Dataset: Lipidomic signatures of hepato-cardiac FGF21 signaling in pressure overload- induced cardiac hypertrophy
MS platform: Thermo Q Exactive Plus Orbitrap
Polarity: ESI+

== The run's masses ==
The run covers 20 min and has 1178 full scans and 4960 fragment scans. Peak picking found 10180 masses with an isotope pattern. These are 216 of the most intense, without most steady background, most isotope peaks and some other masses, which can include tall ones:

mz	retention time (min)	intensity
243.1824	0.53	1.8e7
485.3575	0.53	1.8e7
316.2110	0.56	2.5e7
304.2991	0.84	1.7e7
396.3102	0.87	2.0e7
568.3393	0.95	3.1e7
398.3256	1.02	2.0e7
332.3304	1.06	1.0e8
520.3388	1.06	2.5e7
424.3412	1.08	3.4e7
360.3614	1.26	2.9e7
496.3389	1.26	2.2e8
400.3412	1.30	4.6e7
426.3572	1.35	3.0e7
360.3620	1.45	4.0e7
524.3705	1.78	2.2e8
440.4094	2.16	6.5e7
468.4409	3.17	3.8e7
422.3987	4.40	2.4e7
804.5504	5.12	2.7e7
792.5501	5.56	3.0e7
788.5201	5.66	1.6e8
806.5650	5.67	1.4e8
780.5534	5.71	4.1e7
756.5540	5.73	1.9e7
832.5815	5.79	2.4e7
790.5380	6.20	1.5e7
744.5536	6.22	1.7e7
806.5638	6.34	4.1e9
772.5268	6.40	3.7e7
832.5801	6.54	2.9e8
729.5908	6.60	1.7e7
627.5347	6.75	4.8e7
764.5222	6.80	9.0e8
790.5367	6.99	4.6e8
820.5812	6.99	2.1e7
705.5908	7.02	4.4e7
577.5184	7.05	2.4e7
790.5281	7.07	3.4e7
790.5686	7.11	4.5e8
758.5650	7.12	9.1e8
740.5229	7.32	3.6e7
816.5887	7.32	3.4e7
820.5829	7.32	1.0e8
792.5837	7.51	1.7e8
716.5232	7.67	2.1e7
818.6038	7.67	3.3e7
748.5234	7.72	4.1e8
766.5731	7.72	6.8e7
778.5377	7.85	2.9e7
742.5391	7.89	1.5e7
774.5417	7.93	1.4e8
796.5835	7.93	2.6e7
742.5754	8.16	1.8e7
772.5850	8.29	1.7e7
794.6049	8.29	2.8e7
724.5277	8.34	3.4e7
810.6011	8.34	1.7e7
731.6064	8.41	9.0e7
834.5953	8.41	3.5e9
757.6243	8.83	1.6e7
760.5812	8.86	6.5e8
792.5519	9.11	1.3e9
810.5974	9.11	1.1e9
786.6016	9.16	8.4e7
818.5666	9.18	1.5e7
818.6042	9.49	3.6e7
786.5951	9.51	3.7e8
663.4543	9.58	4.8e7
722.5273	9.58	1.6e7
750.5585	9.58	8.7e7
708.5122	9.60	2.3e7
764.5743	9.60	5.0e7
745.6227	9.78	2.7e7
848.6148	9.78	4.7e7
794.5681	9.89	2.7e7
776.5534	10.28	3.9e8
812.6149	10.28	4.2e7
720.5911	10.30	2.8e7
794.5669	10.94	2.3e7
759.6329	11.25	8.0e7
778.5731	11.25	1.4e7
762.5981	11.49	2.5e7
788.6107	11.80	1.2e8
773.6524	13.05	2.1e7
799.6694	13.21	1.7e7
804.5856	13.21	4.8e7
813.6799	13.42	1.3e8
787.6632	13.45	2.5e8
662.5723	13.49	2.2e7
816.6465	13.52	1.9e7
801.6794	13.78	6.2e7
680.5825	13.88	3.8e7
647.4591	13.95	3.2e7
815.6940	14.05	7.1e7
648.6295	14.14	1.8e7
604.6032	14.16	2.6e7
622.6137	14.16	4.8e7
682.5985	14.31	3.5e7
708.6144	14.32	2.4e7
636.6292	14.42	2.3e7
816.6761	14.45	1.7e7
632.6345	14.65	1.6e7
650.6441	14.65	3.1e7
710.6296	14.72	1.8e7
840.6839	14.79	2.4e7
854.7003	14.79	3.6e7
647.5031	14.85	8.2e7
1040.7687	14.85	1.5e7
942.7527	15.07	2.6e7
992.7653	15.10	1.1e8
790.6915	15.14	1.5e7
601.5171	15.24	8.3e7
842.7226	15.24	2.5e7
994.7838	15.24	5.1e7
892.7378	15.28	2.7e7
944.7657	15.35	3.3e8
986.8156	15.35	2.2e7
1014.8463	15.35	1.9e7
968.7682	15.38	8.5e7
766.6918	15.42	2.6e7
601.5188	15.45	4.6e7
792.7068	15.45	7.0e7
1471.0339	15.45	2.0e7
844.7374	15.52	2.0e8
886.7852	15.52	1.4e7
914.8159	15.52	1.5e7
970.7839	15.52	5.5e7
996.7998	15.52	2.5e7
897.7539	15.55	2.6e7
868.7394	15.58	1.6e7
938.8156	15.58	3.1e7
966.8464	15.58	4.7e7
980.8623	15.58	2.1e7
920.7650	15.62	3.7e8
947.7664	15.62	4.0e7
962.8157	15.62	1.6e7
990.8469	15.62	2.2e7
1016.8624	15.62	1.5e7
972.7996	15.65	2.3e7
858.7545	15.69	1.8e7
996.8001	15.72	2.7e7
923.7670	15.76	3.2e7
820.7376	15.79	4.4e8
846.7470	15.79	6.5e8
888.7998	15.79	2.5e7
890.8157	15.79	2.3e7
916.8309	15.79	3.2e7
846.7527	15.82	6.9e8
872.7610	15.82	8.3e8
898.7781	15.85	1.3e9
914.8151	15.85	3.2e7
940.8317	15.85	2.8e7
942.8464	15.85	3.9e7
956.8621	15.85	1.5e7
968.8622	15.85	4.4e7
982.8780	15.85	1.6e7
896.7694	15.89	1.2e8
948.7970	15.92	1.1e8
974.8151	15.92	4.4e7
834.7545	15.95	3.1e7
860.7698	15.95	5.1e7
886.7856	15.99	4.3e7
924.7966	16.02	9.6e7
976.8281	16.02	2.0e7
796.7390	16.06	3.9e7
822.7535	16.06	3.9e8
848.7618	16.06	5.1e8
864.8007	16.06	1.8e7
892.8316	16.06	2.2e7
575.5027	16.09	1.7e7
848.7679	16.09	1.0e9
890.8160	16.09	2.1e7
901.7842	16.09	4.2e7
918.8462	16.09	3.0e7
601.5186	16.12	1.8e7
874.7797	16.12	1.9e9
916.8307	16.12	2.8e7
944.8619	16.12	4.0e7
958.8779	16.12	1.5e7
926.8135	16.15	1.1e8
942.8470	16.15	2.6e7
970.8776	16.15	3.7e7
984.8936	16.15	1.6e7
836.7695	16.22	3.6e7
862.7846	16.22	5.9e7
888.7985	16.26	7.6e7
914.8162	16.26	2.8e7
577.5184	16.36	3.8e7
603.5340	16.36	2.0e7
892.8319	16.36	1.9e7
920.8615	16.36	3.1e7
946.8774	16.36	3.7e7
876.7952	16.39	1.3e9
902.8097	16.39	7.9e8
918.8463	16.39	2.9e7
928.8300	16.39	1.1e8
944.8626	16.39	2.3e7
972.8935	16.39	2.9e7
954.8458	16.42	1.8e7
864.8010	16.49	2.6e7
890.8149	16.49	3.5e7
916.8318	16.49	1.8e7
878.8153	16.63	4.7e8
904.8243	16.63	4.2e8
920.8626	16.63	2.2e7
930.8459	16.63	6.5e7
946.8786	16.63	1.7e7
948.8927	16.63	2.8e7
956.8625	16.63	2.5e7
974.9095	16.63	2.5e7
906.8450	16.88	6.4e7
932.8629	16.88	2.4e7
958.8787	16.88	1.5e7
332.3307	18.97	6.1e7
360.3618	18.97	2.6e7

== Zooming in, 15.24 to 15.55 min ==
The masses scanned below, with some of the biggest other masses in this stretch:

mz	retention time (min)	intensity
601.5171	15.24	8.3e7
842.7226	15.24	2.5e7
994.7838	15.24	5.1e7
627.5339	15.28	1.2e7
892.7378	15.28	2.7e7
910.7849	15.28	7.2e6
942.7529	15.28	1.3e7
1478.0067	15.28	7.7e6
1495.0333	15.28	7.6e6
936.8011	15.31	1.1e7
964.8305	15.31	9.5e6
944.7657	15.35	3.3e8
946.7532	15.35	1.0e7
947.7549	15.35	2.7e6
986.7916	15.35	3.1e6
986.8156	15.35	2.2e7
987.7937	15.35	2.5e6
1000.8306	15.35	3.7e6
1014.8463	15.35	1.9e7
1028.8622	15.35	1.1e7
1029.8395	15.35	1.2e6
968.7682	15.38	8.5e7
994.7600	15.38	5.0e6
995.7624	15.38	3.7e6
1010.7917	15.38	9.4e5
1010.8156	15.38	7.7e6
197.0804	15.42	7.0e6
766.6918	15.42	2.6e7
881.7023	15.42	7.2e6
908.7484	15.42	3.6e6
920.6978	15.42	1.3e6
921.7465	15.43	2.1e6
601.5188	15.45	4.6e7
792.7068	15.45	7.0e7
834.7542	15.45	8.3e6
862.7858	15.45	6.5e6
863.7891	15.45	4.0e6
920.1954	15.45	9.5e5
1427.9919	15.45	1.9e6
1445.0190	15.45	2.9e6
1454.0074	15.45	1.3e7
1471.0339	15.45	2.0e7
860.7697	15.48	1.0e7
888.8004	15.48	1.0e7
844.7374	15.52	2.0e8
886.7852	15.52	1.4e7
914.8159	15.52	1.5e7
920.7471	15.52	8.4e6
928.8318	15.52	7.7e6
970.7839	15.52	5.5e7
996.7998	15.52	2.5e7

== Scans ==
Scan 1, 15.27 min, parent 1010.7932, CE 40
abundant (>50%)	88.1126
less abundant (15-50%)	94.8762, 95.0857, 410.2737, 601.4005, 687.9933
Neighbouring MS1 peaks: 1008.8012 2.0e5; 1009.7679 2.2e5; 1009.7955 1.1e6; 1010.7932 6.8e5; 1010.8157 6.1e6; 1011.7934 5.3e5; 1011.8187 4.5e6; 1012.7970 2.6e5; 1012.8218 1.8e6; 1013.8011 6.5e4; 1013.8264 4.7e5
By mass alone: 95.0857 C7H11+, 88.1126 C5H14N+. The spectrum may be mixed.

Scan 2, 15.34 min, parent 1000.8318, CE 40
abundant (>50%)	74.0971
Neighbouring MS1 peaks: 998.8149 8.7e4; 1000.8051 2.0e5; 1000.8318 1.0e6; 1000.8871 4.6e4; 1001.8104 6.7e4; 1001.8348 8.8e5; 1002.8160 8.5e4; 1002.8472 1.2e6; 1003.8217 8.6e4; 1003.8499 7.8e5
Tentative composition C65H110NO6+. Estimated probability 0.81.

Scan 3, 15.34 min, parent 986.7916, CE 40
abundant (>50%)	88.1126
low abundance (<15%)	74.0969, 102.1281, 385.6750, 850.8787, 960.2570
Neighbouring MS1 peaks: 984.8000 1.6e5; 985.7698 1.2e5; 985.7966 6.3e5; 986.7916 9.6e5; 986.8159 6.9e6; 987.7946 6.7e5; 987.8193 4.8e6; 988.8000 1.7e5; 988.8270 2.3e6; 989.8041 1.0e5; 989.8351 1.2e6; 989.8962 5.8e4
By mass alone: 102.1281 C6H16N+, 88.1126 C5H14N+, 74.0969 C4H12N+. The spectrum may be mixed.

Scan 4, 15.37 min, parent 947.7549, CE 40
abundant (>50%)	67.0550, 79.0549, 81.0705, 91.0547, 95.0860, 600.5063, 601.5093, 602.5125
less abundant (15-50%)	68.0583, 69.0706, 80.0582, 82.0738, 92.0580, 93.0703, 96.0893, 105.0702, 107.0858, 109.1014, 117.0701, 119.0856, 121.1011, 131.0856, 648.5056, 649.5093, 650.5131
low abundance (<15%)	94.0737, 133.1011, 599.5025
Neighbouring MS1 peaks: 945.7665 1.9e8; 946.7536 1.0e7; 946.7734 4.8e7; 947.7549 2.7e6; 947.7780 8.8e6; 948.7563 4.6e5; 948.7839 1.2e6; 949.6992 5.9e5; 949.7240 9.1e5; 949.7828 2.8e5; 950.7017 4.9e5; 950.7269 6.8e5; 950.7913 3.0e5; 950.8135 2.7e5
By mass alone: 133.1011 C10H13+, 131.0856 C10H11+, 121.1011 C9H13+, 119.0856 C9H11+, 117.0701 C9H9+, 109.1014 C8H13+, 107.0858 C8H11+, 105.0702 C8H9+, 95.0860 C7H11+, 93.0703 C7H9+, 91.0547 C7H7+, 81.0705 C6H9+, 79.0549 C6H7+, 69.0706 C5H9+, 67.0550 C5H7+. The spectrum may be mixed.

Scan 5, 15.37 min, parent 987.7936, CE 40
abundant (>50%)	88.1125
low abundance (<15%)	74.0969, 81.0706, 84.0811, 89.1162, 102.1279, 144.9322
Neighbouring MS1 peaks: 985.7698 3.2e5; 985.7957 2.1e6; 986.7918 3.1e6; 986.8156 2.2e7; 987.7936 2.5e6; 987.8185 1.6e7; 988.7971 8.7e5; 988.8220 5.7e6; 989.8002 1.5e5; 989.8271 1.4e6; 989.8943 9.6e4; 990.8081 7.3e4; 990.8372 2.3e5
By mass alone: 102.1279 C6H16N+, 88.1125 C5H14N+, 81.0706 C6H9+, 74.0969 C4H12N+. The spectrum may be mixed.

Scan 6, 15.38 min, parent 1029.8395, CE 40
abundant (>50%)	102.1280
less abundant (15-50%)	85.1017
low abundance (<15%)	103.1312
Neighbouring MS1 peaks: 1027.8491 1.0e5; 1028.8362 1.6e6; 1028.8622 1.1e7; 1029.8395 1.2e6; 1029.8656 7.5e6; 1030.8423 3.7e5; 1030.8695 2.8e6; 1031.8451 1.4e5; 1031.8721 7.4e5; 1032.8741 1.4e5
By mass alone: 102.1280 C6H16N+, 85.1017 C6H13+. The spectrum may be mixed.

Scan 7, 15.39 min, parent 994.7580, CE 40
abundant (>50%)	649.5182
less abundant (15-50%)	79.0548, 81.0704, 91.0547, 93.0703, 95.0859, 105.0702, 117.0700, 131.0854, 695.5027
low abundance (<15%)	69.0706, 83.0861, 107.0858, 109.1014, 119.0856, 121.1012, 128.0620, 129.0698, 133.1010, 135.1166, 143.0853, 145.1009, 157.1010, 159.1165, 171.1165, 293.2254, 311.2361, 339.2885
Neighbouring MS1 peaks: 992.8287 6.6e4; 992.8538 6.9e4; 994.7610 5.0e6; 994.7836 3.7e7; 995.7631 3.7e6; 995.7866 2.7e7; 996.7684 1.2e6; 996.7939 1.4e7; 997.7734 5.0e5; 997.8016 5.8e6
By mass alone: 159.1165 C12H15+, 157.1010 C12H13+, 145.1009 C11H13+, 143.0853 C11H11+, 135.1166 C10H15+, 133.1010 C10H13+, 131.0854 C10H11+, 129.0698 C10H9+, 121.1012 C9H13+, 119.0856 C9H11+, 117.0700 C9H9+, 109.1014 C8H13+, 107.0858 C8H11+, 105.0702 C8H9+, 95.0859 C7H11+, 93.0703 C7H9+, 91.0547 C7H7+, 83.0861 C6H11+, 81.0704 C6H9+, 79.0548 C6H7+, 69.0706 C5H9+. The spectrum may be mixed.

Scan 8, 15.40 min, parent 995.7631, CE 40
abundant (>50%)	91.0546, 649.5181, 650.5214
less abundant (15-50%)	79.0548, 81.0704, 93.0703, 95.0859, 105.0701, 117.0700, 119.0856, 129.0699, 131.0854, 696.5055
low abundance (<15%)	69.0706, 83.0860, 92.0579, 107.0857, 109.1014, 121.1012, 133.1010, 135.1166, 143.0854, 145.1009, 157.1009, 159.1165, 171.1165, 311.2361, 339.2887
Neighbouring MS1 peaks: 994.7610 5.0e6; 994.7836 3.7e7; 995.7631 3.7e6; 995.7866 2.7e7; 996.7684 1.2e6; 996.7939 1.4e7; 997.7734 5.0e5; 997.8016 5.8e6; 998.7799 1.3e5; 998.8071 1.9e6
By mass alone: 159.1165 C12H15+, 157.1009 C12H13+, 145.1009 C11H13+, 143.0854 C11H11+, 135.1166 C10H15+, 133.1010 C10H13+, 131.0854 C10H11+, 129.0699 C10H9+, 121.1012 C9H13+, 119.0856 C9H11+, 117.0700 C9H9+, 109.1014 C8H13+, 107.0857 C8H11+, 105.0701 C8H9+, 95.0859 C7H11+, 93.0703 C7H9+, 91.0546 C7H7+, 83.0860 C6H11+, 81.0704 C6H9+, 79.0548 C6H7+, 69.0706 C5H9+. The spectrum may be mixed.

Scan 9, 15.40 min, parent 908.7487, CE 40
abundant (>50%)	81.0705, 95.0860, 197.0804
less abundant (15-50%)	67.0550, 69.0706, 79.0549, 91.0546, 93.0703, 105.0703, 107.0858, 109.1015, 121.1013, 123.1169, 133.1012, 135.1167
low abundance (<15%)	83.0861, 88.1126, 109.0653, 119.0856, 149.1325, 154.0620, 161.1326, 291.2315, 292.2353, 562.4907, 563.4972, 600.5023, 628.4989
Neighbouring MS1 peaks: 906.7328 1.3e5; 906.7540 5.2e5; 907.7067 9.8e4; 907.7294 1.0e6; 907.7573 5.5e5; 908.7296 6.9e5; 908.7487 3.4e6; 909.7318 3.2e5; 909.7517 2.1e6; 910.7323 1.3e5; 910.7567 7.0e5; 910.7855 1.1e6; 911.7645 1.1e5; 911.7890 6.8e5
By mass alone: 161.1326 C12H17+, 149.1325 C11H17+, 135.1167 C10H15+, 133.1012 C10H13+, 123.1169 C9H15+, 121.1013 C9H13+, 119.0856 C9H11+, 109.1015 C8H13+, 109.0653 C7H9O+, 107.0858 C8H11+, 105.0703 C8H9+, 95.0860 C7H11+, 93.0703 C7H9+, 91.0546 C7H7+, 88.1126 C5H14N+, 83.0861 C6H11+, 81.0705 C6H9+, 79.0549 C6H7+, 69.0706 C5H9+, 67.0550 C5H7+.

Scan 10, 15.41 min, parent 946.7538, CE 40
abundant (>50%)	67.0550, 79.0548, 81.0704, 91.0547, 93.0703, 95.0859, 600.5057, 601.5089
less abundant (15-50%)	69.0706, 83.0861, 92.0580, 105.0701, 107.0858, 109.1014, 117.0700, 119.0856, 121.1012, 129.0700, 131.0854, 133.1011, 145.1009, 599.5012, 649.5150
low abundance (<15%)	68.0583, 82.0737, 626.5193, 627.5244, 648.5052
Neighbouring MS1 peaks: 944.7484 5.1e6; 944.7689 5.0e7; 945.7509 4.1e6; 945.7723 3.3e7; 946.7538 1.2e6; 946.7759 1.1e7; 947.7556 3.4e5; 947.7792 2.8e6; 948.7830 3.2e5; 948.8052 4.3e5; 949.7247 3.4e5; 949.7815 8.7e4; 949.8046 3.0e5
By mass alone: 145.1009 C11H13+, 133.1011 C10H13+, 131.0854 C10H11+, 129.0700 C10H9+, 121.1012 C9H13+, 119.0856 C9H11+, 117.0700 C9H9+, 109.1014 C8H13+, 107.0858 C8H11+, 105.0701 C8H9+, 95.0859 C7H11+, 93.0703 C7H9+, 91.0547 C7H7+, 83.0861 C6H11+, 81.0704 C6H9+, 79.0548 C6H7+, 69.0706 C5H9+, 67.0550 C5H7+. The spectrum may be mixed.

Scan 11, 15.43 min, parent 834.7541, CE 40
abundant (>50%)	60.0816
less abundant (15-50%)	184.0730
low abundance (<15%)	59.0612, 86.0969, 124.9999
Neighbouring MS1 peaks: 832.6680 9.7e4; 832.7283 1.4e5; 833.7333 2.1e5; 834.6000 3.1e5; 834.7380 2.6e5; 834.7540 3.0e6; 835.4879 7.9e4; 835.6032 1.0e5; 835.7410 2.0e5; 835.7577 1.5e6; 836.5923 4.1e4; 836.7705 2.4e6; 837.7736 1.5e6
Tentative composition C52H100NO6+. This spectrum alone may not be enough to confirm it. Estimated probability 0.80.

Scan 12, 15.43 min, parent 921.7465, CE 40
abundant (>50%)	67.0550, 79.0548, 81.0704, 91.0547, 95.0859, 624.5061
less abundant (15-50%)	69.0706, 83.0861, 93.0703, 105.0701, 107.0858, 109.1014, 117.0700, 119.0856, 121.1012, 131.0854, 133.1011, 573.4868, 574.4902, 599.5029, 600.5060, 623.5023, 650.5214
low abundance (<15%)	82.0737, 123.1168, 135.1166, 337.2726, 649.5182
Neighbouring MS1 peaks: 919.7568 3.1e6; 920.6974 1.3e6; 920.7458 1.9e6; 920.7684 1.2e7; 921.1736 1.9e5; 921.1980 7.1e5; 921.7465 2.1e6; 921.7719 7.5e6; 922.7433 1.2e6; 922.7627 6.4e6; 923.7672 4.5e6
Tentative composition C57H102NaO7+. The spectrum may be mixed.
Fragment ions:
- 67.0550 C5H7+
- 69.0706 C5H9+
- 79.0548 C6H7+
- 81.0704 C6H9+
- 83.0861 C6H11+
- 91.0547 C7H7+
- 93.0703 C7H9+
- 95.0859 C7H11+
- 105.0701 C8H9+
- 107.0858 C8H11+
- 109.1014 C8H13+
- 117.0700 C9H9+
- 119.0856 C9H11+
- 121.1012 C9H13+
- 123.1168 C9H15+
- 131.0854 C10H11+
- 133.1011 C10H13+
- 135.1166 C10H15+
- 337.2726 C19H38NaO3+
- 649.5182 C41H70NaO4+

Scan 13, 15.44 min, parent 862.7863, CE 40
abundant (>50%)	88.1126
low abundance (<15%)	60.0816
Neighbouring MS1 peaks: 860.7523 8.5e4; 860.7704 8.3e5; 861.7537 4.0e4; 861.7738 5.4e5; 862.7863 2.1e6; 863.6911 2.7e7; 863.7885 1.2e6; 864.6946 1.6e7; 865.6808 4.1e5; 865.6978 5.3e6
Tentative composition C54H104NO6+. Estimated probability 0.83.

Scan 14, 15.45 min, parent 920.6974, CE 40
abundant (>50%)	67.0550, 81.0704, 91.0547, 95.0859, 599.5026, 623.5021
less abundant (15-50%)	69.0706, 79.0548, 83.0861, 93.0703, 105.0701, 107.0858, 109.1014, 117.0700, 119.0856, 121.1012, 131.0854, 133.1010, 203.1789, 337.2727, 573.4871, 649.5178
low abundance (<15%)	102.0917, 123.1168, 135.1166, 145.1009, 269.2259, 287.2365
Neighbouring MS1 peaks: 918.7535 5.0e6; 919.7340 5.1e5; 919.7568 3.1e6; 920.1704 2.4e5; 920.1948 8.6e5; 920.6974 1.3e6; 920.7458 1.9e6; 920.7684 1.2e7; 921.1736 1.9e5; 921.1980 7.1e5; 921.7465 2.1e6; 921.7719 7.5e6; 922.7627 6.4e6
By mass alone: 145.1009 C11H13+, 135.1166 C10H15+, 133.1010 C10H13+, 131.0854 C10H11+, 123.1168 C9H15+, 121.1012 C9H13+, 119.0856 C9H11+, 117.0700 C9H9+, 109.1014 C8H13+, 107.0858 C8H11+, 105.0701 C8H9+, 95.0859 C7H11+, 93.0703 C7H9+, 91.0547 C7H7+, 83.0861 C6H11+, 81.0704 C6H9+, 79.0548 C6H7+, 69.0706 C5H9+, 67.0550 C5H7+. The spectrum may be mixed.

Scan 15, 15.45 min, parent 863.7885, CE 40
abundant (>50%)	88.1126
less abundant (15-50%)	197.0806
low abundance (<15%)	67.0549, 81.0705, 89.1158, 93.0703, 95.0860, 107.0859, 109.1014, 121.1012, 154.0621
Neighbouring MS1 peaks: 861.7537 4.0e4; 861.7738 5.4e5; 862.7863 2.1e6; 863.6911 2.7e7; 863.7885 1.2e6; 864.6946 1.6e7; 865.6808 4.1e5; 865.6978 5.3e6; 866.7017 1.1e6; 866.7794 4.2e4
Tentative composition C54H104NO6+. The selected precursor is its M+1 isotope peak. Estimated probability 0.84. The spectrum may be mixed.

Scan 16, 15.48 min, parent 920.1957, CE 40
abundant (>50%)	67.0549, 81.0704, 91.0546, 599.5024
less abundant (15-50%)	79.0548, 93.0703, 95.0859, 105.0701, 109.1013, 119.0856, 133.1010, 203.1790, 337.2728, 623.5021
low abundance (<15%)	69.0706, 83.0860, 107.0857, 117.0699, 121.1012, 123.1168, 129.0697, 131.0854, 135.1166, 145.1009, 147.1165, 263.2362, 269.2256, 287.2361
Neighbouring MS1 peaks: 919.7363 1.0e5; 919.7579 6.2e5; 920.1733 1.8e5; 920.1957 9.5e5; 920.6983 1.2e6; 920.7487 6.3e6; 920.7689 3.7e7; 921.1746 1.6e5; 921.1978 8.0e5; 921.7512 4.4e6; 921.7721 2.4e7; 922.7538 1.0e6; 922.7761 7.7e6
By mass alone: 147.1165 C11H15+, 145.1009 C11H13+, 135.1166 C10H15+, 133.1010 C10H13+, 131.0854 C10H11+, 129.0697 C10H9+, 123.1168 C9H15+, 121.1012 C9H13+, 119.0856 C9H11+, 117.0699 C9H9+, 109.1013 C8H13+, 107.0857 C8H11+, 105.0701 C8H9+, 95.0859 C7H11+, 93.0703 C7H9+, 91.0546 C7H7+, 83.0860 C6H11+, 81.0704 C6H9+, 79.0548 C6H7+, 69.0706 C5H9+, 67.0549 C5H7+. The spectrum may be mixed.

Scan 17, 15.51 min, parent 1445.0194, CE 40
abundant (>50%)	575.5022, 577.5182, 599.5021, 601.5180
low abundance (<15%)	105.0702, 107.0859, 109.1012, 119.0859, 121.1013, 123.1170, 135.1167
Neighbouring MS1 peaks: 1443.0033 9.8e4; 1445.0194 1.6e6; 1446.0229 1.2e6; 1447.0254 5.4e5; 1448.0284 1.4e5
Tentative composition C79H148NO17P2+. Some main peaks are unassigned, so the spectrum may be mixed.

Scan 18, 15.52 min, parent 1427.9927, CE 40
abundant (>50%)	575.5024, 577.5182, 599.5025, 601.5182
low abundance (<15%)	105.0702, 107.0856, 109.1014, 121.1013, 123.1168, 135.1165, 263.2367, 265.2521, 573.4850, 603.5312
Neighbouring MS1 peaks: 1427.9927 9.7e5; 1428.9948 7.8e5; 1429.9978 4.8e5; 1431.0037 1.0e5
Ion formula C79H145O17P2+; adduct and structure open. Some main peaks are unassigned, so the spectrum may be mixed.

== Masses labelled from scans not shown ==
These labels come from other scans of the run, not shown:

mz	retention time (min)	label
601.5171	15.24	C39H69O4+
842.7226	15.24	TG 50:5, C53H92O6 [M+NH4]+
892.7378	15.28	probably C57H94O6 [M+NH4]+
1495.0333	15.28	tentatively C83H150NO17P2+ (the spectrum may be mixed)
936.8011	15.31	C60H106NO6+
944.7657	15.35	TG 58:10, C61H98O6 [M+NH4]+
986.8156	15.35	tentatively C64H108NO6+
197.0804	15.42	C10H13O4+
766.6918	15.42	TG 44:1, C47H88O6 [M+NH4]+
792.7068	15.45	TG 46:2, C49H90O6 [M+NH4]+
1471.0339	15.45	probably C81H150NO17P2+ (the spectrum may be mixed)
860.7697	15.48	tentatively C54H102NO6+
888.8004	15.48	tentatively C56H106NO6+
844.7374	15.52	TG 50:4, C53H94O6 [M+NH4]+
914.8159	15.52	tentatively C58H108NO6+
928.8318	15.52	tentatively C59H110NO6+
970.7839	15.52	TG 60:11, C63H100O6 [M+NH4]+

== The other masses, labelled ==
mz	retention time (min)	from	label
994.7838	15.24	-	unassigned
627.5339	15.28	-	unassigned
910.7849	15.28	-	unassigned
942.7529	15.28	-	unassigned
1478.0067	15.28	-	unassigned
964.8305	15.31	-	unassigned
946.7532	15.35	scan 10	unassigned
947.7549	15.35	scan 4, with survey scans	probably an isotope peak of 946.7532
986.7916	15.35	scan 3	unassigned
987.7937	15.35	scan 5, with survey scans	probably an isotope peak of 986.7916
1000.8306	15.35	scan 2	tentatively C65H110NO6+
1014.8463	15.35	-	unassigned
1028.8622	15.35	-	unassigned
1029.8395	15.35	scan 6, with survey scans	probably an isotope peak of 1028.8357
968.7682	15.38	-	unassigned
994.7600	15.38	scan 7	unassigned
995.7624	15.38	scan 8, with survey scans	probably an isotope peak of 994.7600
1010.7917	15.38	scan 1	unassigned
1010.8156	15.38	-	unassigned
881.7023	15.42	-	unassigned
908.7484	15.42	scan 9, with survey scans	probably an isotope peak of 906.7538
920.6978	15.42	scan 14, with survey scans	probably an isotope peak of 920.1954
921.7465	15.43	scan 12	tentatively C57H102NaO7+ (the spectrum may be mixed)
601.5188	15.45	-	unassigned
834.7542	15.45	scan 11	tentatively C52H100NO6+
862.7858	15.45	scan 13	tentatively C54H104NO6+
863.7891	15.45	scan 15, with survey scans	probably an isotope peak of 862.7858
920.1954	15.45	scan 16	unassigned
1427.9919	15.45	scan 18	probably C79H145O17P2+ (the spectrum may be mixed)
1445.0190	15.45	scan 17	tentatively C79H148NO17P2+ (the spectrum may be mixed)
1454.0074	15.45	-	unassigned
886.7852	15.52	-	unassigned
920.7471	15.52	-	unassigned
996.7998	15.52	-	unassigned